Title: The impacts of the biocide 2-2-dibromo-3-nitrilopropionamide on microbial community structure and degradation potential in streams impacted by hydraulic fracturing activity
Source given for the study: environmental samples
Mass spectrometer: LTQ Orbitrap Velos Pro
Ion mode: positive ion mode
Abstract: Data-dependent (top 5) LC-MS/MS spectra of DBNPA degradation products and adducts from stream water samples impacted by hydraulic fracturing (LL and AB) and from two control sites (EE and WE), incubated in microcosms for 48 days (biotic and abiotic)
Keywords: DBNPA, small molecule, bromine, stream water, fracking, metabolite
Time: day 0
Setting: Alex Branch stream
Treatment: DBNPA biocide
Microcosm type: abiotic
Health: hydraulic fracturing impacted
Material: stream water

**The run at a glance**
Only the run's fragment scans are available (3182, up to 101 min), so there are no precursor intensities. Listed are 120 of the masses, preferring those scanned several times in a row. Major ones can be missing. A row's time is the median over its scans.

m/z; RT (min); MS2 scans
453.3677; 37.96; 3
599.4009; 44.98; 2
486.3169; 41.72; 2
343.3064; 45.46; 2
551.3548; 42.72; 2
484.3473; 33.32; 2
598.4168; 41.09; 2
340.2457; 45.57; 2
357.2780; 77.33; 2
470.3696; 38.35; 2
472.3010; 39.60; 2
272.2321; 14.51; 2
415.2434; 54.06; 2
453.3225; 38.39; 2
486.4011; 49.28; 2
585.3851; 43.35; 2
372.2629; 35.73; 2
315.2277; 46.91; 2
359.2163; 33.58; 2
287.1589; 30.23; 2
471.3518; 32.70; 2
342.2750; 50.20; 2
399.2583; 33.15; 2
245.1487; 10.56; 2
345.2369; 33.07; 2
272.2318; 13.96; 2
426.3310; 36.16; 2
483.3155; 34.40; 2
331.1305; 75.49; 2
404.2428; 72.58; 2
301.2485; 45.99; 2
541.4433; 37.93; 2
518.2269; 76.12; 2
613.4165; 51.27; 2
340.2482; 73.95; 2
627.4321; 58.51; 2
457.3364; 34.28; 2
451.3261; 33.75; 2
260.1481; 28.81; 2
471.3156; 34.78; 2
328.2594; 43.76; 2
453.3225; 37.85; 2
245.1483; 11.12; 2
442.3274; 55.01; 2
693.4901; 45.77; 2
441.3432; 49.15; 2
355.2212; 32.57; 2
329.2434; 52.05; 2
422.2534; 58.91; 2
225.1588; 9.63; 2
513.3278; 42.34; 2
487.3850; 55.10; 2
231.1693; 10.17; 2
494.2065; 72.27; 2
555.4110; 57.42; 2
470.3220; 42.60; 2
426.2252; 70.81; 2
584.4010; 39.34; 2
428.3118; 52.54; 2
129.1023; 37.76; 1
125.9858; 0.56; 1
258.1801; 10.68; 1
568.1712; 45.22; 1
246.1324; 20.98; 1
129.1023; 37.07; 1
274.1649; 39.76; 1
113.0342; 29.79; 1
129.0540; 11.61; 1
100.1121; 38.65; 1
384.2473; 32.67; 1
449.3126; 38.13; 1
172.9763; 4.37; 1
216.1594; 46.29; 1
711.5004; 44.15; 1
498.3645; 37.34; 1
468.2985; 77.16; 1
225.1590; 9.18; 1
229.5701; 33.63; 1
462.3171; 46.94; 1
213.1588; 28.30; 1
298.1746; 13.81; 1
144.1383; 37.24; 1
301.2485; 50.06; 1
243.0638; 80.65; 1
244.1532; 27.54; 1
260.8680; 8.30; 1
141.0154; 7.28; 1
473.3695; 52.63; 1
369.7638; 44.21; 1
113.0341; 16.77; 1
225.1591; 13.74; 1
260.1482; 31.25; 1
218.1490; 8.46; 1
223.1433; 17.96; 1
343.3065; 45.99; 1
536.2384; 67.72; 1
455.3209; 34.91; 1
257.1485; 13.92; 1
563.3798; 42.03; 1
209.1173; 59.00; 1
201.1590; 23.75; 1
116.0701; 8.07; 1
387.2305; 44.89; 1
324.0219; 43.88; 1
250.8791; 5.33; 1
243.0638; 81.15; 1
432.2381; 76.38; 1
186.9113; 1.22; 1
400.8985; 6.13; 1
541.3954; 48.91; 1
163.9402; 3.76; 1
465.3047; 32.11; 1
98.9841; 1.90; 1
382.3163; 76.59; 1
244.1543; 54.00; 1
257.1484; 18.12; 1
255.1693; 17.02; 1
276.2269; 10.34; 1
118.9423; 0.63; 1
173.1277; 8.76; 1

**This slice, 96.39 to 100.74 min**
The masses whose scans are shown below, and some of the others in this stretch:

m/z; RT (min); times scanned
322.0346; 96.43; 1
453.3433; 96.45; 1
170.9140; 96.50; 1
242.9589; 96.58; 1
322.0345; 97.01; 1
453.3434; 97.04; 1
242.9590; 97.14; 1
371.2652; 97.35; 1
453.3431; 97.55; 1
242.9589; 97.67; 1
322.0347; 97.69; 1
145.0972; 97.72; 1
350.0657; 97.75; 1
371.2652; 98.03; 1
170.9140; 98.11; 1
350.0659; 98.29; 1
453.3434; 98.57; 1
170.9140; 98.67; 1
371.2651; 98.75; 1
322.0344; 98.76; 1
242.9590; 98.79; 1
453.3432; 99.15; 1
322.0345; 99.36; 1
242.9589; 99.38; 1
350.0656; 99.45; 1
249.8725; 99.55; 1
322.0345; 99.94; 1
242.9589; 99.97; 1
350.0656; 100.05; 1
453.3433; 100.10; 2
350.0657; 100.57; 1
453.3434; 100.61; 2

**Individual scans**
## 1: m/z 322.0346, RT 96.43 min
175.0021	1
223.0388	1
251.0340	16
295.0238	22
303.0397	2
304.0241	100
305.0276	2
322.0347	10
Precursor loses H2O to 304.0241, HCN to 295.0238. Ranked ion formulas (unconfirmed): C9H12N3O8S+ 0.29; C12H13NNaO6S+ 0.15.

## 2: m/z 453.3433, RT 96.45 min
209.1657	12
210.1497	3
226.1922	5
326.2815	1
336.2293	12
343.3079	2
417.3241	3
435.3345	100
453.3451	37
[M+H]+ of C24H44N4O4; best candidate, uncertain: O=C1CCCCC(=O)NCCCCCCNC(=O)CCCCC(=O)NCCCCCCN1. Estimated probability 0.64. Likely class: Lactams.
Structure candidates for C24H44N4O4 [M+H]+, most likely first: O=C1CCCCC(=O)NCCCCCCNC(=O)CCCCC(=O)NCCCCCCN1 (64%) | O=C1CCCCCNC(=O)CCCCCNC(=O)CCCCCNC(=O)CCCCCN1 (8%) | none of these (28%)
Fragment ions: 453.3451 = precursor | 435.3345 = C24H43N4O3+ (loss of H2O) | 336.2293 = C18H30N3O3+ | 226.1922 = C12H24N3O+ | 209.1657 = C12H21N2O+

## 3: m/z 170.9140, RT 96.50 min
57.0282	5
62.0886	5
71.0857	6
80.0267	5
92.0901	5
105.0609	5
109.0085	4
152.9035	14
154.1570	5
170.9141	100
Best ion formula, uncertain: C2H3Cl3NaO+.

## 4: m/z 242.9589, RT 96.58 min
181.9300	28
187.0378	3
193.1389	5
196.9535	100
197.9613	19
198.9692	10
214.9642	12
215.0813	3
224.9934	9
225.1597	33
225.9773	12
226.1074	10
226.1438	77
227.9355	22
Reads as metal adduct ion. Estimated probability 0.60.

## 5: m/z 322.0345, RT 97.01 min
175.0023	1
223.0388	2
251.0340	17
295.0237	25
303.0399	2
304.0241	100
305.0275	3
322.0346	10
Precursor loses H2O to 304.0241, HCN to 295.0237. Ranked ion formulas (unconfirmed): C9H12N3O8S+ 0.25.

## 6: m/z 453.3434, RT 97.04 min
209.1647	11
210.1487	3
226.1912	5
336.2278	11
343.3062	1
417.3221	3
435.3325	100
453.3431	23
[M+H]+ of C24H44N4O4; best candidate, uncertain: O=C1CCCCC(=O)NCCCCCCNC(=O)CCCCC(=O)NCCCCCCN1. Estimated probability 0.64. Likely class: Lactams.
Structure candidates for C24H44N4O4 [M+H]+, most likely first: O=C1CCCCC(=O)NCCCCCCNC(=O)CCCCC(=O)NCCCCCCN1 (64%) | O=C1CCCCCNC(=O)CCCCCNC(=O)CCCCCNC(=O)CCCCCN1 (8%) | none of these (28%)
Fragment ions: 453.3431 = precursor | 435.3325 = C24H43N4O3+ (loss of H2O) | 336.2278 = C18H30N3O3+ | 226.1912 = C12H24N3O+ | 209.1647 = C12H21N2O+

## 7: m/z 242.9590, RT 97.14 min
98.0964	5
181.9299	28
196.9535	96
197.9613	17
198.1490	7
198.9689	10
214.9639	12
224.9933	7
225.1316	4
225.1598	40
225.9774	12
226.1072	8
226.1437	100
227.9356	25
Reads as metal adduct ion. Estimated probability 0.60.

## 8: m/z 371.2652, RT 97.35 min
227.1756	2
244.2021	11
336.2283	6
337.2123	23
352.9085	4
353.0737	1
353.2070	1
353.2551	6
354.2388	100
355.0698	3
Tentatively N'-[6-[(6-amino-6-oxohexanoyl)amino]hexyl]hexanediamide, NC(=O)CCCCC(=O)NCCCCCCNC(=O)CCCCC(N)=O or a related isomer (C18H34N4O4, [M+H]+). Estimated probability 0.50.
Structure candidates for C18H34N4O4 [M+H]+, most likely first: N'-[6-[(6-amino-6-oxohexanoyl)amino]hexyl]hexanediamide, NC(=O)CCCCC(=O)NCCCCCCNC(=O)CCCCC(N)=O (39%) | none of these (61%)
Fragment ions: 354.2388 = C18H32N3O4+ (loss of NH3) | 353.2551 = C18H33N4O3+ (loss of H2O) | 336.2283 = C18H30N3O3+ (loss of H2O + NH3) | 244.2021 = C12H26N3O2+

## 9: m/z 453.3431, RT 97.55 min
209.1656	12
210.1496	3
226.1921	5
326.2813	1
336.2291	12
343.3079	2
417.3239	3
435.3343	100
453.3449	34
[M+H]+ of C24H44N4O4; best candidate, uncertain: O=C1CCCCC(=O)NCCCCCCNC(=O)CCCCC(=O)NCCCCCCN1. Estimated probability 0.64. Likely class: Lactams.
Structure candidates for C24H44N4O4 [M+H]+, most likely first: O=C1CCCCC(=O)NCCCCCCNC(=O)CCCCC(=O)NCCCCCCN1 (64%) | O=C1CCCCCNC(=O)CCCCCNC(=O)CCCCCNC(=O)CCCCCN1 (8%) | none of these (28%)
Fragment ions: 453.3449 = precursor | 435.3343 = C24H43N4O3+ (loss of H2O) | 336.2291 = C18H30N3O3+ | 226.1921 = C12H24N3O+ | 209.1656 = C12H21N2O+

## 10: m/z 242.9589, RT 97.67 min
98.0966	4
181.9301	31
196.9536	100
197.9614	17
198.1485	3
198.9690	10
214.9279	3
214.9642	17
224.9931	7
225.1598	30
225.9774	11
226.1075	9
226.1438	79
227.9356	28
Reads as metal adduct ion. Estimated probability 0.60.

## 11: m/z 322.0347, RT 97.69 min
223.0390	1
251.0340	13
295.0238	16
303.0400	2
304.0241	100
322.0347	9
Precursor loses H2O to 304.0241, HCN to 295.0238. Ranked ion formulas (unconfirmed): C9H12N3O8S+ 0.24; C12H13NNaO6S+ 0.16.

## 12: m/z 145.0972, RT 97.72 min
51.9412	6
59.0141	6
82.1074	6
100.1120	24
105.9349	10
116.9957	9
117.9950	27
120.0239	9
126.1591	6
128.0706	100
[M+H]+ of C6H12N2O2; best candidate, uncertain: Adipamide, NC(=O)CCCCC(N)=O. Estimated probability 0.60.
Structure candidates for C6H12N2O2 [M+H]+, most likely first: Adipamide, NC(=O)CCCCC(N)=O (60%) | none of these (40%)
Fragment ions: 128.0706 = C6H10NO2+ (loss of NH3)

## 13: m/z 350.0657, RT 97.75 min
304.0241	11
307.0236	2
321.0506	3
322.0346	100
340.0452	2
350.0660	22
Precursor loses C2H4 to 322.0346, C2H6O to 304.0241. Ranked ion formulas (unconfirmed): C19H12NO6+ 0.51.

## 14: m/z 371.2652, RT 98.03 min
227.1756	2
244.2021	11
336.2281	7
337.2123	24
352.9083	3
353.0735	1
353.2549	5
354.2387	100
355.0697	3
Tentatively N'-[6-[(6-amino-6-oxohexanoyl)amino]hexyl]hexanediamide, NC(=O)CCCCC(=O)NCCCCCCNC(=O)CCCCC(N)=O or a related isomer (C18H34N4O4, [M+H]+). Estimated probability 0.50.
Structure candidates for C18H34N4O4 [M+H]+, most likely first: N'-[6-[(6-amino-6-oxohexanoyl)amino]hexyl]hexanediamide, NC(=O)CCCCC(=O)NCCCCCCNC(=O)CCCCC(N)=O (39%) | none of these (61%)
Fragment ions: 354.2387 = C18H32N3O4+ (loss of NH3) | 353.2549 = C18H33N4O3+ (loss of H2O) | 336.2281 = C18H30N3O3+ (loss of H2O + NH3) | 244.2021 = C12H26N3O2+

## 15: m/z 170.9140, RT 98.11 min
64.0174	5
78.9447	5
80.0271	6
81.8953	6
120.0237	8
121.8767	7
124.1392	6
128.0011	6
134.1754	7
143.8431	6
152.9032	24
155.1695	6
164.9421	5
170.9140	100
Best ion formula, uncertain: C2H3Cl3NaO+.

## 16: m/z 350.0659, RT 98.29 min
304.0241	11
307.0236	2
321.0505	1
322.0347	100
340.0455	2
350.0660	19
Precursor loses C2H4 to 322.0347, C2H6O to 304.0241. Ranked ion formulas (unconfirmed): C19H12NO6+ 0.42.

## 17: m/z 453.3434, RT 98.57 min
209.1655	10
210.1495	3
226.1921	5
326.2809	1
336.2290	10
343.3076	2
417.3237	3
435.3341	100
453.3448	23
[M+H]+ of C24H44N4O4; best candidate, uncertain: O=C1CCCCC(=O)NCCCCCCNC(=O)CCCCC(=O)NCCCCCCN1. Estimated probability 0.64. Likely class: Lactams.
Structure candidates for C24H44N4O4 [M+H]+, most likely first: O=C1CCCCC(=O)NCCCCCCNC(=O)CCCCC(=O)NCCCCCCN1 (64%) | O=C1CCCCCNC(=O)CCCCCNC(=O)CCCCCNC(=O)CCCCCN1 (8%) | none of these (28%)
Fragment ions: 453.3448 = precursor | 435.3341 = C24H43N4O3+ (loss of H2O) | 336.2290 = C18H30N3O3+ | 226.1921 = C12H24N3O+ | 209.1655 = C12H21N2O+

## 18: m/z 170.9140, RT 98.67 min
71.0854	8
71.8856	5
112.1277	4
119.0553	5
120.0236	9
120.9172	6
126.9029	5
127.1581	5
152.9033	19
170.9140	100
Best ion formula, uncertain: C2H3Cl3NaO+.

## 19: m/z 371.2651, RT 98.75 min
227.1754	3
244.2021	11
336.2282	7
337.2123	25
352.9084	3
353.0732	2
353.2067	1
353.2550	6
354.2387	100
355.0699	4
Tentatively N'-[6-[(6-amino-6-oxohexanoyl)amino]hexyl]hexanediamide, NC(=O)CCCCC(=O)NCCCCCCNC(=O)CCCCC(N)=O or a related isomer (C18H34N4O4, [M+H]+). Estimated probability 0.50.
Structure candidates for C18H34N4O4 [M+H]+, most likely first: N'-[6-[(6-amino-6-oxohexanoyl)amino]hexyl]hexanediamide, NC(=O)CCCCC(=O)NCCCCCCNC(=O)CCCCC(N)=O (39%) | none of these (61%)
Fragment ions: 354.2387 = C18H32N3O4+ (loss of NH3) | 353.2550 = C18H33N4O3+ (loss of H2O) | 336.2282 = C18H30N3O3+ (loss of H2O + NH3) | 244.2021 = C12H26N3O2+

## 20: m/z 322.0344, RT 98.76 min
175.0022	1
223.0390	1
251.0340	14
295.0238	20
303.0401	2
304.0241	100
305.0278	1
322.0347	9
Precursor loses H2O to 304.0241, HCN to 295.0238. Ranked ion formulas (unconfirmed): C9H12N3O8S+ 0.35.

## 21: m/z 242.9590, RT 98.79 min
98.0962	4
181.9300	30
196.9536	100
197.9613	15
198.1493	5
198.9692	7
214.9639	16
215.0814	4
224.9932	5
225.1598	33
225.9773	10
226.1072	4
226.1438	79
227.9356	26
Reads as metal adduct ion. Estimated probability 0.60.

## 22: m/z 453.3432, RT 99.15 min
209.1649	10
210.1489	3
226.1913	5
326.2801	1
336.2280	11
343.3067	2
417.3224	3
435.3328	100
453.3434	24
[M+H]+ of C24H44N4O4; best candidate, uncertain: O=C1CCCCC(=O)NCCCCCCNC(=O)CCCCC(=O)NCCCCCCN1. Estimated probability 0.64. Likely class: Lactams.
Structure candidates for C24H44N4O4 [M+H]+, most likely first: O=C1CCCCC(=O)NCCCCCCNC(=O)CCCCC(=O)NCCCCCCN1 (64%) | O=C1CCCCCNC(=O)CCCCCNC(=O)CCCCCNC(=O)CCCCCN1 (8%) | none of these (28%)
Fragment ions: 453.3434 = precursor | 435.3328 = C24H43N4O3+ (loss of H2O) | 336.2280 = C18H30N3O3+ | 226.1913 = C12H24N3O+ | 209.1649 = C12H21N2O+

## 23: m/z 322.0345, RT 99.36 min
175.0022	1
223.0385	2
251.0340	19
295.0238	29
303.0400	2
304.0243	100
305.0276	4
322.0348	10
Precursor loses H2O to 304.0243, HCN to 295.0238. Ranked ion formulas (unconfirmed): C9H12N3O8S+ 0.23.

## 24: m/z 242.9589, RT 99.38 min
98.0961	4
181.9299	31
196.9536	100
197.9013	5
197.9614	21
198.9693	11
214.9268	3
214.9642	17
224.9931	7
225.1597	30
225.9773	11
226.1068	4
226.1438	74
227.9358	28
Reads as metal adduct ion. Estimated probability 0.60.

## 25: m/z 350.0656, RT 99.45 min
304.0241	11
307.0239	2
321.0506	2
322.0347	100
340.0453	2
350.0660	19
Precursor loses C2H4 to 322.0347, C2H6O to 304.0241. Ranked ion formulas (unconfirmed): C19H12NO6+ 0.45.

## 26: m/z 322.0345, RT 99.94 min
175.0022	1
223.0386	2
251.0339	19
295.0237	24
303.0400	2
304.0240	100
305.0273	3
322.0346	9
Precursor loses H2O to 304.0240, HCN to 295.0237. Ranked ion formulas (unconfirmed): C9H12N3O8S+ 0.23.

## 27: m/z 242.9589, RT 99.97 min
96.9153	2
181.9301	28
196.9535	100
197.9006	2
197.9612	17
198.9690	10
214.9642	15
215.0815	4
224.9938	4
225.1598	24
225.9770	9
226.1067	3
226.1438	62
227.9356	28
Reads as metal adduct ion. Estimated probability 0.60.

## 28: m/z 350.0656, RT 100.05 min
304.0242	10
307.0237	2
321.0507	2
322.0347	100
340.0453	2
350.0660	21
Precursor loses C2H4 to 322.0347, C2H6O to 304.0242. Ranked ion formulas (unconfirmed): C19H12NO6+ 0.47.

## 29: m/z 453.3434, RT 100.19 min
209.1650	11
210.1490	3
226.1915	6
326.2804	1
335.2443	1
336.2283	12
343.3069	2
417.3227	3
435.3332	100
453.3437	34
[M+H]+ of C24H44N4O4; best candidate, uncertain: O=C1CCCCC(=O)NCCCCCCNC(=O)CCCCC(=O)NCCCCCCN1. Estimated probability 0.64. Likely class: Lactams.
Structure candidates for C24H44N4O4 [M+H]+, most likely first: O=C1CCCCC(=O)NCCCCCCNC(=O)CCCCC(=O)NCCCCCCN1 (64%) | O=C1CCCCCNC(=O)CCCCCNC(=O)CCCCCNC(=O)CCCCCN1 (8%) | none of these (28%)
Fragment ions: 453.3437 = precursor | 435.3332 = C24H43N4O3+ (loss of H2O) | 336.2283 = C18H30N3O3+ | 226.1915 = C12H24N3O+ | 209.1650 = C12H21N2O+

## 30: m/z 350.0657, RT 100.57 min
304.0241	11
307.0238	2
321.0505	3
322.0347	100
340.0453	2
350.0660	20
Precursor loses C2H4 to 322.0347, C2H6O to 304.0241. Ranked ion formulas (unconfirmed): C19H12NO6+ 0.51.

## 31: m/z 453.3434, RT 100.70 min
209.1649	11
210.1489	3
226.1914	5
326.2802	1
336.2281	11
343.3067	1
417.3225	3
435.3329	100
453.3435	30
[M+H]+ of C24H44N4O4; best candidate, uncertain: O=C1CCCCC(=O)NCCCCCCNC(=O)CCCCC(=O)NCCCCCCN1. Estimated probability 0.64. Likely class: Lactams.
Structure candidates for C24H44N4O4 [M+H]+, most likely first: O=C1CCCCC(=O)NCCCCCCNC(=O)CCCCC(=O)NCCCCCCN1 (64%) | O=C1CCCCCNC(=O)CCCCCNC(=O)CCCCCNC(=O)CCCCCN1 (8%) | none of these (28%)
Fragment ions: 453.3435 = precursor | 435.3329 = C24H43N4O3+ (loss of H2O) | 336.2281 = C18H30N3O3+ | 226.1914 = C12H24N3O+ | 209.1649 = C12H21N2O+

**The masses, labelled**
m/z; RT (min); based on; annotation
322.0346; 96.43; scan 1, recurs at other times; unknown (perhaps background, or a peak's tail)
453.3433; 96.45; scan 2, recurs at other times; tentatively O=C1CCCCC(=O)NCCCCCCNC(=O)CCCCC(=O)NCCCCCCN1, C24H44N4O4 [M+H]+, usually a lab contaminant (perhaps background, or a peak's tail)
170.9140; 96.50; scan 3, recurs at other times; tentatively C2H3Cl3NaO+ (perhaps background, or a peak's tail)
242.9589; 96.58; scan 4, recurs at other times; probably a metal adduct ion (perhaps background, or a peak's tail)
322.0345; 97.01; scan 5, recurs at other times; unknown (perhaps background, or a peak's tail)
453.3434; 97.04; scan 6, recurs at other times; tentatively O=C1CCCCC(=O)NCCCCCCNC(=O)CCCCC(=O)NCCCCCCN1, C24H44N4O4 [M+H]+, usually a lab contaminant (perhaps background, or a peak's tail)
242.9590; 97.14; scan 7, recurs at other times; probably a metal adduct ion (perhaps background, or a peak's tail)
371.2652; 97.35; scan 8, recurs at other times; tentatively N'-[6-[(6-amino-6-oxohexanoyl)amino]hexyl]hexanediamide or an isomer, C18H34N4O4 [M+H]+, usually a lab contaminant (perhaps background, or a peak's tail)
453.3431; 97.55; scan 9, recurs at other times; tentatively O=C1CCCCC(=O)NCCCCCCNC(=O)CCCCC(=O)NCCCCCCN1, C24H44N4O4 [M+H]+, usually a lab contaminant (perhaps background, or a peak's tail)
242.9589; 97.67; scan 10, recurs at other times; probably a metal adduct ion (perhaps background, or a peak's tail)
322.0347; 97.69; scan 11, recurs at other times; unknown (perhaps background, or a peak's tail)
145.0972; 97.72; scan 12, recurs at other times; tentatively Adipamide, C6H12N2O2 [M+H]+ (perhaps background, or a peak's tail)
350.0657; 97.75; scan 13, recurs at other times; unknown (perhaps background, or a peak's tail)
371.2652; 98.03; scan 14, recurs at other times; tentatively N'-[6-[(6-amino-6-oxohexanoyl)amino]hexyl]hexanediamide or an isomer, C18H34N4O4 [M+H]+, usually a lab contaminant (perhaps background, or a peak's tail)
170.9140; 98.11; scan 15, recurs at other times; tentatively C2H3Cl3NaO+ (perhaps background, or a peak's tail)
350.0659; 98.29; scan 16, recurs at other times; unknown (perhaps background, or a peak's tail)
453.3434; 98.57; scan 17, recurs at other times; tentatively O=C1CCCCC(=O)NCCCCCCNC(=O)CCCCC(=O)NCCCCCCN1, C24H44N4O4 [M+H]+, usually a lab contaminant (perhaps background, or a peak's tail)
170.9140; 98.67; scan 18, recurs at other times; tentatively C2H3Cl3NaO+ (perhaps background, or a peak's tail)
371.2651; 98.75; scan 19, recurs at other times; tentatively N'-[6-[(6-amino-6-oxohexanoyl)amino]hexyl]hexanediamide or an isomer, C18H34N4O4 [M+H]+, usually a lab contaminant (perhaps background, or a peak's tail)
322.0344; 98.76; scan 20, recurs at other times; unknown (perhaps background, or a peak's tail)
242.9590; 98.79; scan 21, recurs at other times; probably a metal adduct ion (perhaps background, or a peak's tail)
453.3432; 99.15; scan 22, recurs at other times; tentatively O=C1CCCCC(=O)NCCCCCCNC(=O)CCCCC(=O)NCCCCCCN1, C24H44N4O4 [M+H]+, usually a lab contaminant (perhaps background, or a peak's tail)
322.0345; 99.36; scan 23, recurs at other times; unknown (perhaps background, or a peak's tail)
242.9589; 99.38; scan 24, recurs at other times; probably a metal adduct ion (perhaps background, or a peak's tail)
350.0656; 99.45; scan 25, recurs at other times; unknown (perhaps background, or a peak's tail)
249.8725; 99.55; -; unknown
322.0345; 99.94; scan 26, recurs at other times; unknown (perhaps background, or a peak's tail)
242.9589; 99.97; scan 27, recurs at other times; probably a metal adduct ion (perhaps background, or a peak's tail)
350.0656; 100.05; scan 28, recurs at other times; unknown (perhaps background, or a peak's tail)
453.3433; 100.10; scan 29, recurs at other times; tentatively O=C1CCCCC(=O)NCCCCCCNC(=O)CCCCC(=O)NCCCCCCN1, C24H44N4O4 [M+H]+, usually a lab contaminant (perhaps background, or a peak's tail)
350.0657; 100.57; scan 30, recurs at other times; unknown (perhaps background, or a peak's tail)
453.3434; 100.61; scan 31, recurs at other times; tentatively O=C1CCCCC(=O)NCCCCCCNC(=O)CCCCC(=O)NCCCCCCN1, C24H44N4O4 [M+H]+, usually a lab contaminant (perhaps background, or a peak's tail)